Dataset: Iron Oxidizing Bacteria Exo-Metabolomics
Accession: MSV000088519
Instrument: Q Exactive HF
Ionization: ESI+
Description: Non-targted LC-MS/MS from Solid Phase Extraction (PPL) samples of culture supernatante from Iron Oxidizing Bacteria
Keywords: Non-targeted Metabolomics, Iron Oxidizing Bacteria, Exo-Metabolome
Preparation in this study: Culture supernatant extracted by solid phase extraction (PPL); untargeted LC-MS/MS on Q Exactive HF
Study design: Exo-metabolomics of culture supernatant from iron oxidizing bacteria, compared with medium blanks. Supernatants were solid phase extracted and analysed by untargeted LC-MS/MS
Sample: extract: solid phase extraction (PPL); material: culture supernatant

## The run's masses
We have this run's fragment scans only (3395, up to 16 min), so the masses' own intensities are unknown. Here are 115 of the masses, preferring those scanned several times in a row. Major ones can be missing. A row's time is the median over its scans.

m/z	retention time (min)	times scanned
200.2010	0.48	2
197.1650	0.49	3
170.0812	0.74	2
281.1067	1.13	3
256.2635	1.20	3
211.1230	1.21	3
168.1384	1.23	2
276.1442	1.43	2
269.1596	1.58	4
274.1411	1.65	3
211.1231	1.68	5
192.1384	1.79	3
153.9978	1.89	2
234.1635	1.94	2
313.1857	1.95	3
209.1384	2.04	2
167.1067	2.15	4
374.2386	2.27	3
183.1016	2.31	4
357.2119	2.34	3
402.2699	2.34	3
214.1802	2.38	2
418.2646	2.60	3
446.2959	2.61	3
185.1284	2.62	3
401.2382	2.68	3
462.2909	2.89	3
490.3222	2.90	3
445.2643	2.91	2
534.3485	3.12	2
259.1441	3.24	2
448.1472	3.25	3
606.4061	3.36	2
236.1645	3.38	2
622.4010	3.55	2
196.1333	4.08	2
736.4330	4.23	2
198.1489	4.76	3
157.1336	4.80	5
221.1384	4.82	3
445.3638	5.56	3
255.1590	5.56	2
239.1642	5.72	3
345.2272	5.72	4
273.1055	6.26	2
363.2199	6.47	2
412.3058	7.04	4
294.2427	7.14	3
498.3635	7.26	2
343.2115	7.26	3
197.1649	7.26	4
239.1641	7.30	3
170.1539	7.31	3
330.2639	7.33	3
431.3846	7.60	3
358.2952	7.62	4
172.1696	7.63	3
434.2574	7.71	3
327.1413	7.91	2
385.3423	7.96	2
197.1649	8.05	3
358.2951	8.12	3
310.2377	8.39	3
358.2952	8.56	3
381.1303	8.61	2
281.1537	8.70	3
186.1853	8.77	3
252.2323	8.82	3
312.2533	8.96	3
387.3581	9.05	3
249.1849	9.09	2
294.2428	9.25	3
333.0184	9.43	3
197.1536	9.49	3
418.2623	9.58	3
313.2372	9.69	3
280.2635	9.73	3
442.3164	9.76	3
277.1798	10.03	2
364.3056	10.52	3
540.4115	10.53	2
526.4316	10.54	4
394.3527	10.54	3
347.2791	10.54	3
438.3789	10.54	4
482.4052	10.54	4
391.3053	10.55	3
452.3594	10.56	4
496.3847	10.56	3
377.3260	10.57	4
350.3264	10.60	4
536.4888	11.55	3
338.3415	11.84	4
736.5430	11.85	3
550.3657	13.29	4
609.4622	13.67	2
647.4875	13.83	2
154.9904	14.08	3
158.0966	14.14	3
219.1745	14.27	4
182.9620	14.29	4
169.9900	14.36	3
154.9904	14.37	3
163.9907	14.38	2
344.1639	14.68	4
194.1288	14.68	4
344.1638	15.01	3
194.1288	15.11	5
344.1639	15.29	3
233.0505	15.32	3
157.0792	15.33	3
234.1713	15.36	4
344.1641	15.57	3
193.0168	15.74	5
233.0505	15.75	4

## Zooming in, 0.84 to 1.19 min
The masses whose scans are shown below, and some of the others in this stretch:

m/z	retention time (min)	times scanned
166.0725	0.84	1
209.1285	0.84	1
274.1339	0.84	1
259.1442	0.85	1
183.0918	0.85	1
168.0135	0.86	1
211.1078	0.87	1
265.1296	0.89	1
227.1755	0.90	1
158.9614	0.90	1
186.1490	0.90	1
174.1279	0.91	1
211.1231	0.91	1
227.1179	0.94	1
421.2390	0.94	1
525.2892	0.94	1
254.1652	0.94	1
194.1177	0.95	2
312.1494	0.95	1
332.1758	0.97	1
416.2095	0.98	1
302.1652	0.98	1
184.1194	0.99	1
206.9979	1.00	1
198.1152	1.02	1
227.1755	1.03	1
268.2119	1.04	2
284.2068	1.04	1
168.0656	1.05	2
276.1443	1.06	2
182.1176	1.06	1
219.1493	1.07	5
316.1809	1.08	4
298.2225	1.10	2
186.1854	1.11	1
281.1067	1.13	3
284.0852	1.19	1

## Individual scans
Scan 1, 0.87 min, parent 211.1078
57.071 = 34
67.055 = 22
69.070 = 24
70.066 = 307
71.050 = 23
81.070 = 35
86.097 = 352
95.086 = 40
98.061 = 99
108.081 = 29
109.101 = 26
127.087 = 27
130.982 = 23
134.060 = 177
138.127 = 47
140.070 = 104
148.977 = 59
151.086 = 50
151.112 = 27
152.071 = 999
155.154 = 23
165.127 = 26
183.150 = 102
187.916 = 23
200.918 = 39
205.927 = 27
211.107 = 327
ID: Tentatively CC(=O)NCc1c(CO)cnc(C)c1O (C10H14N2O3, [M+H]+).
Possible structures for C10H14N2O3 [M+H]+ (probability): CC(=O)NCc1c(CO)cnc(C)c1O: 0.58 | CC(=O)NCc1c(C)cc(C)n(O)c1=O: 0.04 | not listed: 0.38
Peak formulas, by exact mass: 70.066 C4H8N+ | 86.097 C5H12N+ | 95.086 C7H11+ | 98.061 C5H8NO+ | 134.060 C8H8NO+ | 140.070 C7H10NO2+ | 152.071 C8H10NO2+ | 211.107 C10H15N2O3+ precursor

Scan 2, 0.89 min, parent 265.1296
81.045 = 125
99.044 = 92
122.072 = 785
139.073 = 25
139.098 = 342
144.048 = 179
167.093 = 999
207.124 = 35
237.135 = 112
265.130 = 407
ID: Ion formula C12H17N4O3+; adduct and structure open.
Peak formulas, by exact mass: 81.045 C4H5N2+ | 99.044 C5H7O2+ | 122.072 C6H8N3+ | 139.098 C6H11N4+ | 167.093 C7H11N4O+ | 237.135 C11H17N4O2+ | 265.130 C12H17N4O3+ precursor

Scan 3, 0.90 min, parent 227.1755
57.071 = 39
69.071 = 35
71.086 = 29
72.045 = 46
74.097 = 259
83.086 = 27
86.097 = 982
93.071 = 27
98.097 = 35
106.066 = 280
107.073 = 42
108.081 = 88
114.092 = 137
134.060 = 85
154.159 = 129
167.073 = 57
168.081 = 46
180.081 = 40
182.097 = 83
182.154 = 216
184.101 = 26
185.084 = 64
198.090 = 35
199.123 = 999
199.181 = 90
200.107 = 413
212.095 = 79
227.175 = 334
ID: Ion formula C12H23N2O2+; adduct and structure open.
Peak formulas, by exact mass: 72.045 C3H6NO+ | 74.097 C4H12N+ | 86.097 C5H12N+ | 106.066 C7H8N+ | 108.081 C7H10N+ | 114.092 C6H12NO+ | 154.159 C10H20N+ | 182.154 C11H20NO+ | 199.181 C11H23N2O+ | 227.175 C12H23N2O2+ precursor

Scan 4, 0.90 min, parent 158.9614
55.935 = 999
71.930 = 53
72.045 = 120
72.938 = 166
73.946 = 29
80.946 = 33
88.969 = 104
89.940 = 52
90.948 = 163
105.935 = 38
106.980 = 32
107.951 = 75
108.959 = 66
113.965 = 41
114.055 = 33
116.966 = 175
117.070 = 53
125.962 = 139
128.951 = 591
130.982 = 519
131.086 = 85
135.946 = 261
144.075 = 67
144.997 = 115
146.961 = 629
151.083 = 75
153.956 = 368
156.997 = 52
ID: Likely salt cluster ion.

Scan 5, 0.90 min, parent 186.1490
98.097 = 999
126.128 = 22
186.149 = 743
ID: Ion formula C10H20NO2+; adduct and structure open.
Peak formulas, by exact mass: 98.097 C6H12N+ | 186.149 C10H20NO2+ precursor

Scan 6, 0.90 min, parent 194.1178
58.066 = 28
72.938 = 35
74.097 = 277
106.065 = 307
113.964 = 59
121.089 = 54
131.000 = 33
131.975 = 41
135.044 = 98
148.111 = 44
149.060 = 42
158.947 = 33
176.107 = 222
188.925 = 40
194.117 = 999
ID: Likely formula C11H15NO2 ([M+H]+, ion C11H16NO2+).
Peak formulas, by exact mass: 58.066 C3H8N+ | 74.097 C4H12N+ | 106.065 C7H8N+ | 121.089 C8H11N+• | 135.044 C8H7O2+ | 149.060 C9H9O2+ | 176.107 C11H14NO+ | 194.117 C11H16NO2+ precursor

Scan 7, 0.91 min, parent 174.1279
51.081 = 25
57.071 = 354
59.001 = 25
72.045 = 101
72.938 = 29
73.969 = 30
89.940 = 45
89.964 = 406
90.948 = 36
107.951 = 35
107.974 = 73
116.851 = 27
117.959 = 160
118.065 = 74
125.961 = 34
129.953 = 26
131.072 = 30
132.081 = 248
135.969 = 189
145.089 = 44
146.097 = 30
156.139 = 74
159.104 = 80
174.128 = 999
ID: Ion formula C12H16N+; adduct and structure open.

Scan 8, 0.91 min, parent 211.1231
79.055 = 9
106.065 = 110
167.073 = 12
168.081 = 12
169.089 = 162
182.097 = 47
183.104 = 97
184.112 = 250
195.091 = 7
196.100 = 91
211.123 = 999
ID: Ion formula C14H15N2+; adduct and structure open.
Peak formulas, by exact mass: 106.065 C7H8N+ | 168.081 C12H10N+ | 169.089 C12H11N+• | 182.097 C13H12N+ | 183.104 C13H13N+• | 184.112 C13H14N+ | 196.100 C13H12N2+• | 211.123 C14H15N2+ precursor

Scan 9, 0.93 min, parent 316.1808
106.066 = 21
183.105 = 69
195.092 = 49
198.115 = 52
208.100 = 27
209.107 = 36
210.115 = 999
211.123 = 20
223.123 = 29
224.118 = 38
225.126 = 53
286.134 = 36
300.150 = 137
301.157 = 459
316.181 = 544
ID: Ion formula probably C21H22N3+.
Possible structures for C21H21N3 [M+H]+ (probability): CC1=CC(=C(c2ccc(N)cc2)c2ccc(N)c(C)c2)C=CC1=N: 0.27 | CN=C1C=CC(=C(c2ccc(N)cc2)c2ccc(NC)cc2)C=C1: 0.04 | not listed: 0.69
Peak formulas, by exact mass: 195.092 C13H11N2+ | 210.115 C14H14N2+• | 300.150 C20H18N3+ | 301.157 C20H19N3+• | 316.181 C21H22N3+ precursor

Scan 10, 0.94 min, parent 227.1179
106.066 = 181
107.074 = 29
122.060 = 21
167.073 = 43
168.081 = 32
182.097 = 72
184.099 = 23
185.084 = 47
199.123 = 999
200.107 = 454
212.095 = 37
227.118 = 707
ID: Ion formula C14H15N2O+; adduct and structure open.
Peak formulas, by exact mass: 106.066 C7H8N+ | 182.097 C13H12N+ | 199.123 C13H15N2+ | 200.107 C13H14NO+ | 227.118 C14H15N2O+ precursor

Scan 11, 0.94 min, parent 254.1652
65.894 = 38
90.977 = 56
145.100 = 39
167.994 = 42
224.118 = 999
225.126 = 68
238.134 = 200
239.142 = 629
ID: Ion formula C16H20N3+; adduct and structure open.
Peak formulas, by exact mass: 224.118 C14H14N3+ | 238.134 C15H16N3+ | 239.142 C15H17N3+•

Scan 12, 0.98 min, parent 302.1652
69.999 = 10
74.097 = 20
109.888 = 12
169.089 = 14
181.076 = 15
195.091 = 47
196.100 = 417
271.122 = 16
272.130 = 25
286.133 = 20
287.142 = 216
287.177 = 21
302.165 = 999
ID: Likely formula C20H19N3 ([M+H]+, ion C20H20N3+).
Peak formulas, by exact mass: 74.097 C4H12N+ | 195.091 C13H11N2+ | 196.100 C13H12N2+• | 287.142 C19H17N3+• | 302.165 C20H20N3+ precursor

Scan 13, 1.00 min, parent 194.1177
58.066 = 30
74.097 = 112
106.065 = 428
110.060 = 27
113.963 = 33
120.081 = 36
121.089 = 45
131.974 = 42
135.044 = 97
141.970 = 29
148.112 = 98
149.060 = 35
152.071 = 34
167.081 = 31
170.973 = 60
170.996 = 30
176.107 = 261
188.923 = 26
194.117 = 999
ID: Likely formula C11H15NO2 ([M+H]+, ion C11H16NO2+).
Peak formulas, by exact mass: 58.066 C3H8N+ | 74.097 C4H12N+ | 106.065 C7H8N+ | 110.060 C6H8NO+ | 120.081 C8H10N+ | 121.089 C8H11N+• | 135.044 C8H7O2+ | 148.112 C10H14N+ | 149.060 C9H9O2+ | 152.071 C8H10NO2+ | 176.107 C11H14NO+ | 194.117 C11H16NO2+ precursor

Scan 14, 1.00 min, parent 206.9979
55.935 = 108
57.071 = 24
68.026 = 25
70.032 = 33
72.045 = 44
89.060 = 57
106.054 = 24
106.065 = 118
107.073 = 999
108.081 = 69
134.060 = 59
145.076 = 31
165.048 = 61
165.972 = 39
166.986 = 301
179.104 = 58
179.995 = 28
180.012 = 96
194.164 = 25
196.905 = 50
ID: No confident formula. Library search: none.

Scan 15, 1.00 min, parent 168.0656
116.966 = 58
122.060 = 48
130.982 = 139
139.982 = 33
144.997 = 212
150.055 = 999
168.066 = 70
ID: Likely formula C8H9NO3 ([M+H]+, ion C8H10NO3+).
Peak formulas, by exact mass: 122.060 C7H8NO+ | 150.055 C8H8NO2+ | 168.066 C8H10NO3+ precursor

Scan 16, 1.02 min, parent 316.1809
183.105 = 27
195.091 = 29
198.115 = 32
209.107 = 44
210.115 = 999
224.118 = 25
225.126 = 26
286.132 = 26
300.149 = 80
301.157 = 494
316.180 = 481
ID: Likely formula C21H21N3 ([M+H]+, ion C21H22N3+).
Possible structures for C21H21N3 [M+H]+ (probability): CC1=CC(=C(c2ccc(N)cc2)c2ccc(N)c(C)c2)C=CC1=N: 0.29 | not listed: 0.71
Peak formulas, by exact mass: 209.107 C14H13N2+ | 210.115 C14H14N2+• | 300.149 C20H18N3+ | 316.180 C21H22N3+ precursor

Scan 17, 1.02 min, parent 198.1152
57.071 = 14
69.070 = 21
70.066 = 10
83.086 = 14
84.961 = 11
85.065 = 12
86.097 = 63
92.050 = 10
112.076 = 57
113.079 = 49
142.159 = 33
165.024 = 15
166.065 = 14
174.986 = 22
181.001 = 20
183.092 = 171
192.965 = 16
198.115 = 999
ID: No confident formula. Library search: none.

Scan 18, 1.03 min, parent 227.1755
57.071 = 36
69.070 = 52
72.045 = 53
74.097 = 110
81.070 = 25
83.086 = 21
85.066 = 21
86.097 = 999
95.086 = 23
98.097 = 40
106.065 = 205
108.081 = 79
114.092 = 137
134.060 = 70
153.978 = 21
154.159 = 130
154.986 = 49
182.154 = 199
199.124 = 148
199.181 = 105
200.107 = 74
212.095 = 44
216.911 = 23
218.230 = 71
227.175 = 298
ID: Likely formula C12H22N2O2 ([M+H]+, ion C12H23N2O2+).
Possible structures for C12H22N2O2 [M+H]+ (probability): Cyclo(L-leucyl-leucyl), CC(C)CC1NC(=O)C(CC(C)C)NC1=O: 0.11 | not listed: 0.89
Peak formulas, by exact mass: 69.070 C5H9+ | 72.045 C3H6NO+ | 74.097 C4H12N+ | 86.097 C5H12N+ | 106.065 C7H8N+ | 108.081 C7H10N+ | 114.092 C6H12NO+ | 154.159 C10H20N+ | 182.154 C11H20NO+ | 199.181 C11H23N2O+ | 227.175 C12H23N2O2+ precursor

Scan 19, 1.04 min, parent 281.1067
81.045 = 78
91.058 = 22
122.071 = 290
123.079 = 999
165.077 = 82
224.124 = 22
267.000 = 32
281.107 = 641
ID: Tentatively Cc1ncc(Cn2c(C)c(CCO)sc2=O)c(N)n1 (C12H16N4O2S, [M+H]+).
Possible structures for C12H16N4O2S [M+H]+ (probability): Cc1ncc(Cn2c(C)c(CCO)sc2=O)c(N)n1: 0.66 | not listed: 0.34
Peak formulas, by exact mass: 81.045 C4H5N2+ | 122.071 C6H8N3+ | 123.079 C6H9N3+• | 165.077 C7H9N4O+ | 281.107 C12H17N4O2S+ precursor

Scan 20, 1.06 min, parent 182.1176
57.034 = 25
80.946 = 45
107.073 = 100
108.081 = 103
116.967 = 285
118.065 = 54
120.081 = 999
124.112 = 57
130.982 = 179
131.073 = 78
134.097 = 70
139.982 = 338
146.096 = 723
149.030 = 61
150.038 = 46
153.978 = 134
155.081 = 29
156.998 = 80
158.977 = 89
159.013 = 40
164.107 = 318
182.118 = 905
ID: Likely formula C10H15NO2 ([M+H]+, ion C10H16NO2+).
Peak formulas, by exact mass: 108.081 C7H10N+ | 118.065 C8H8N+ | 120.081 C8H10N+ | 124.112 C8H14N+ | 134.097 C9H12N+ | 146.096 C10H12N+ | 164.107 C10H14NO+ | 182.118 C10H16NO2+ precursor

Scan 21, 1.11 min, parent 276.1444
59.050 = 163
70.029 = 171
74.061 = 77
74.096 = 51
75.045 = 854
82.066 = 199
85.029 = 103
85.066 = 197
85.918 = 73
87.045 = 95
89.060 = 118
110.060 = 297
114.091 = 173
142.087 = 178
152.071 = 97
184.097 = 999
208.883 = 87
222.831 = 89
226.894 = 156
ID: Likely formula C12H21NO6 ([M+H]+, ion C12H22NO6+).
Peak formulas, by exact mass: 59.050 C3H7O+ | 70.029 C3H4NO+ | 74.061 C3H8NO+ | 74.096 C4H12N+ | 75.045 C3H7O2+ | 82.066 C5H8N+ | 85.029 C4H5O2+ | 85.066 C5H9O+ | 87.045 C4H7O2+ | 89.060 C4H9O2+ | 110.060 C6H8NO+ | 114.091 C6H12NO+ | 142.087 C7H12NO2+ | 184.097 C9H14NO3+

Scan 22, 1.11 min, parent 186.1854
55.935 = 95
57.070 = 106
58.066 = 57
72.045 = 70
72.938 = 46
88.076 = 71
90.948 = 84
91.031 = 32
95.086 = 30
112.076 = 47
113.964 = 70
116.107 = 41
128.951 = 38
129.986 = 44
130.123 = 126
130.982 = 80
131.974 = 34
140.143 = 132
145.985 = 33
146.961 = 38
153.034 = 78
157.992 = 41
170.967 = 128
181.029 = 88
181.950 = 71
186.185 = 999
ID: Likely formula C11H23NO ([M+H]+, ion C11H24NO+).

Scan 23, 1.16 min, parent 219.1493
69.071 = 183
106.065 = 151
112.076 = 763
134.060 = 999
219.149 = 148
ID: Likely formula C13H18N2O ([M+H]+, ion C13H19N2O+).
Possible structures for C13H18N2O [M+H]+ (probability): N-methyl-N-phenylpiperidine-1-carboxamide, CN(C(=O)N1CCCCC1)c1ccccc1: 0.17 | not listed: 0.83
Peak formulas, by exact mass: 69.071 C5H9+ | 106.065 C7H8N+ | 112.076 C6H10NO+ | 134.060 C8H8NO+ | 219.149 C13H19N2O+ precursor

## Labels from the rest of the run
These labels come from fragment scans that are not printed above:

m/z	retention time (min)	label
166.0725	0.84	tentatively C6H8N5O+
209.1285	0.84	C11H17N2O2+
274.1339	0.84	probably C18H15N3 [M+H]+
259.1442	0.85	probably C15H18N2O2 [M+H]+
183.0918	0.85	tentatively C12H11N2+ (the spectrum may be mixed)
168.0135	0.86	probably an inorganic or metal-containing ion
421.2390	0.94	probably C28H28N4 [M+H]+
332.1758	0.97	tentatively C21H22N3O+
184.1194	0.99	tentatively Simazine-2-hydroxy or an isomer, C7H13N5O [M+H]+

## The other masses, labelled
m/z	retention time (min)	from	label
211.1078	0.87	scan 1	tentatively CC(=O)NCc1c(CO)cnc(C)c1O, C10H14N2O3 [M+H]+
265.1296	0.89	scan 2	C12H17N4O3+
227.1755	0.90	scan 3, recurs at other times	C12H23N2O2+ (perhaps background, or a peak's tail)
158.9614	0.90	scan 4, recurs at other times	probably a salt cluster ion (perhaps background, or a peak's tail)
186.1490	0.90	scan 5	C10H20NO2+
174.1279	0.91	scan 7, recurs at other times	probably C12H16N+ (perhaps background, or a peak's tail)
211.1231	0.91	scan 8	C14H15N2+
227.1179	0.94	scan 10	C14H15N2O+
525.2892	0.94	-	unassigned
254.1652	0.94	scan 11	C16H20N3+
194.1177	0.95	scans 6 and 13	probably C11H15NO2 [M+H]+
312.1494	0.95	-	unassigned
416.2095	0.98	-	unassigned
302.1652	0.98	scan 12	probably C20H19N3 [M+H]+
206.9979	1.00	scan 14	unassigned
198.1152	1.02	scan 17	unassigned
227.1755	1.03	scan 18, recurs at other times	probably C12H22N2O2 [M+H]+ (perhaps background, or a peak's tail)
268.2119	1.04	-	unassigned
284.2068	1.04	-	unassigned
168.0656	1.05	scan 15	probably C8H9NO3 [M+H]+
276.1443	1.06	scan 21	probably C12H21NO6 [M+H]+
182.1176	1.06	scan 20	probably C10H15NO2 [M+H]+
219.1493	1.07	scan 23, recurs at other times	probably C13H18N2O [M+H]+ (perhaps background, or a peak's tail)
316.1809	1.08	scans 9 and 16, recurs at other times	probably C21H21N3 [M+H]+ (perhaps background, or a peak's tail)
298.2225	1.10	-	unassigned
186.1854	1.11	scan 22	probably C11H23NO [M+H]+
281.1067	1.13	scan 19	tentatively Cc1ncc(Cn2c(C)c(CCO)sc2=O)c(N)n1, C12H16N4O2S [M+H]+
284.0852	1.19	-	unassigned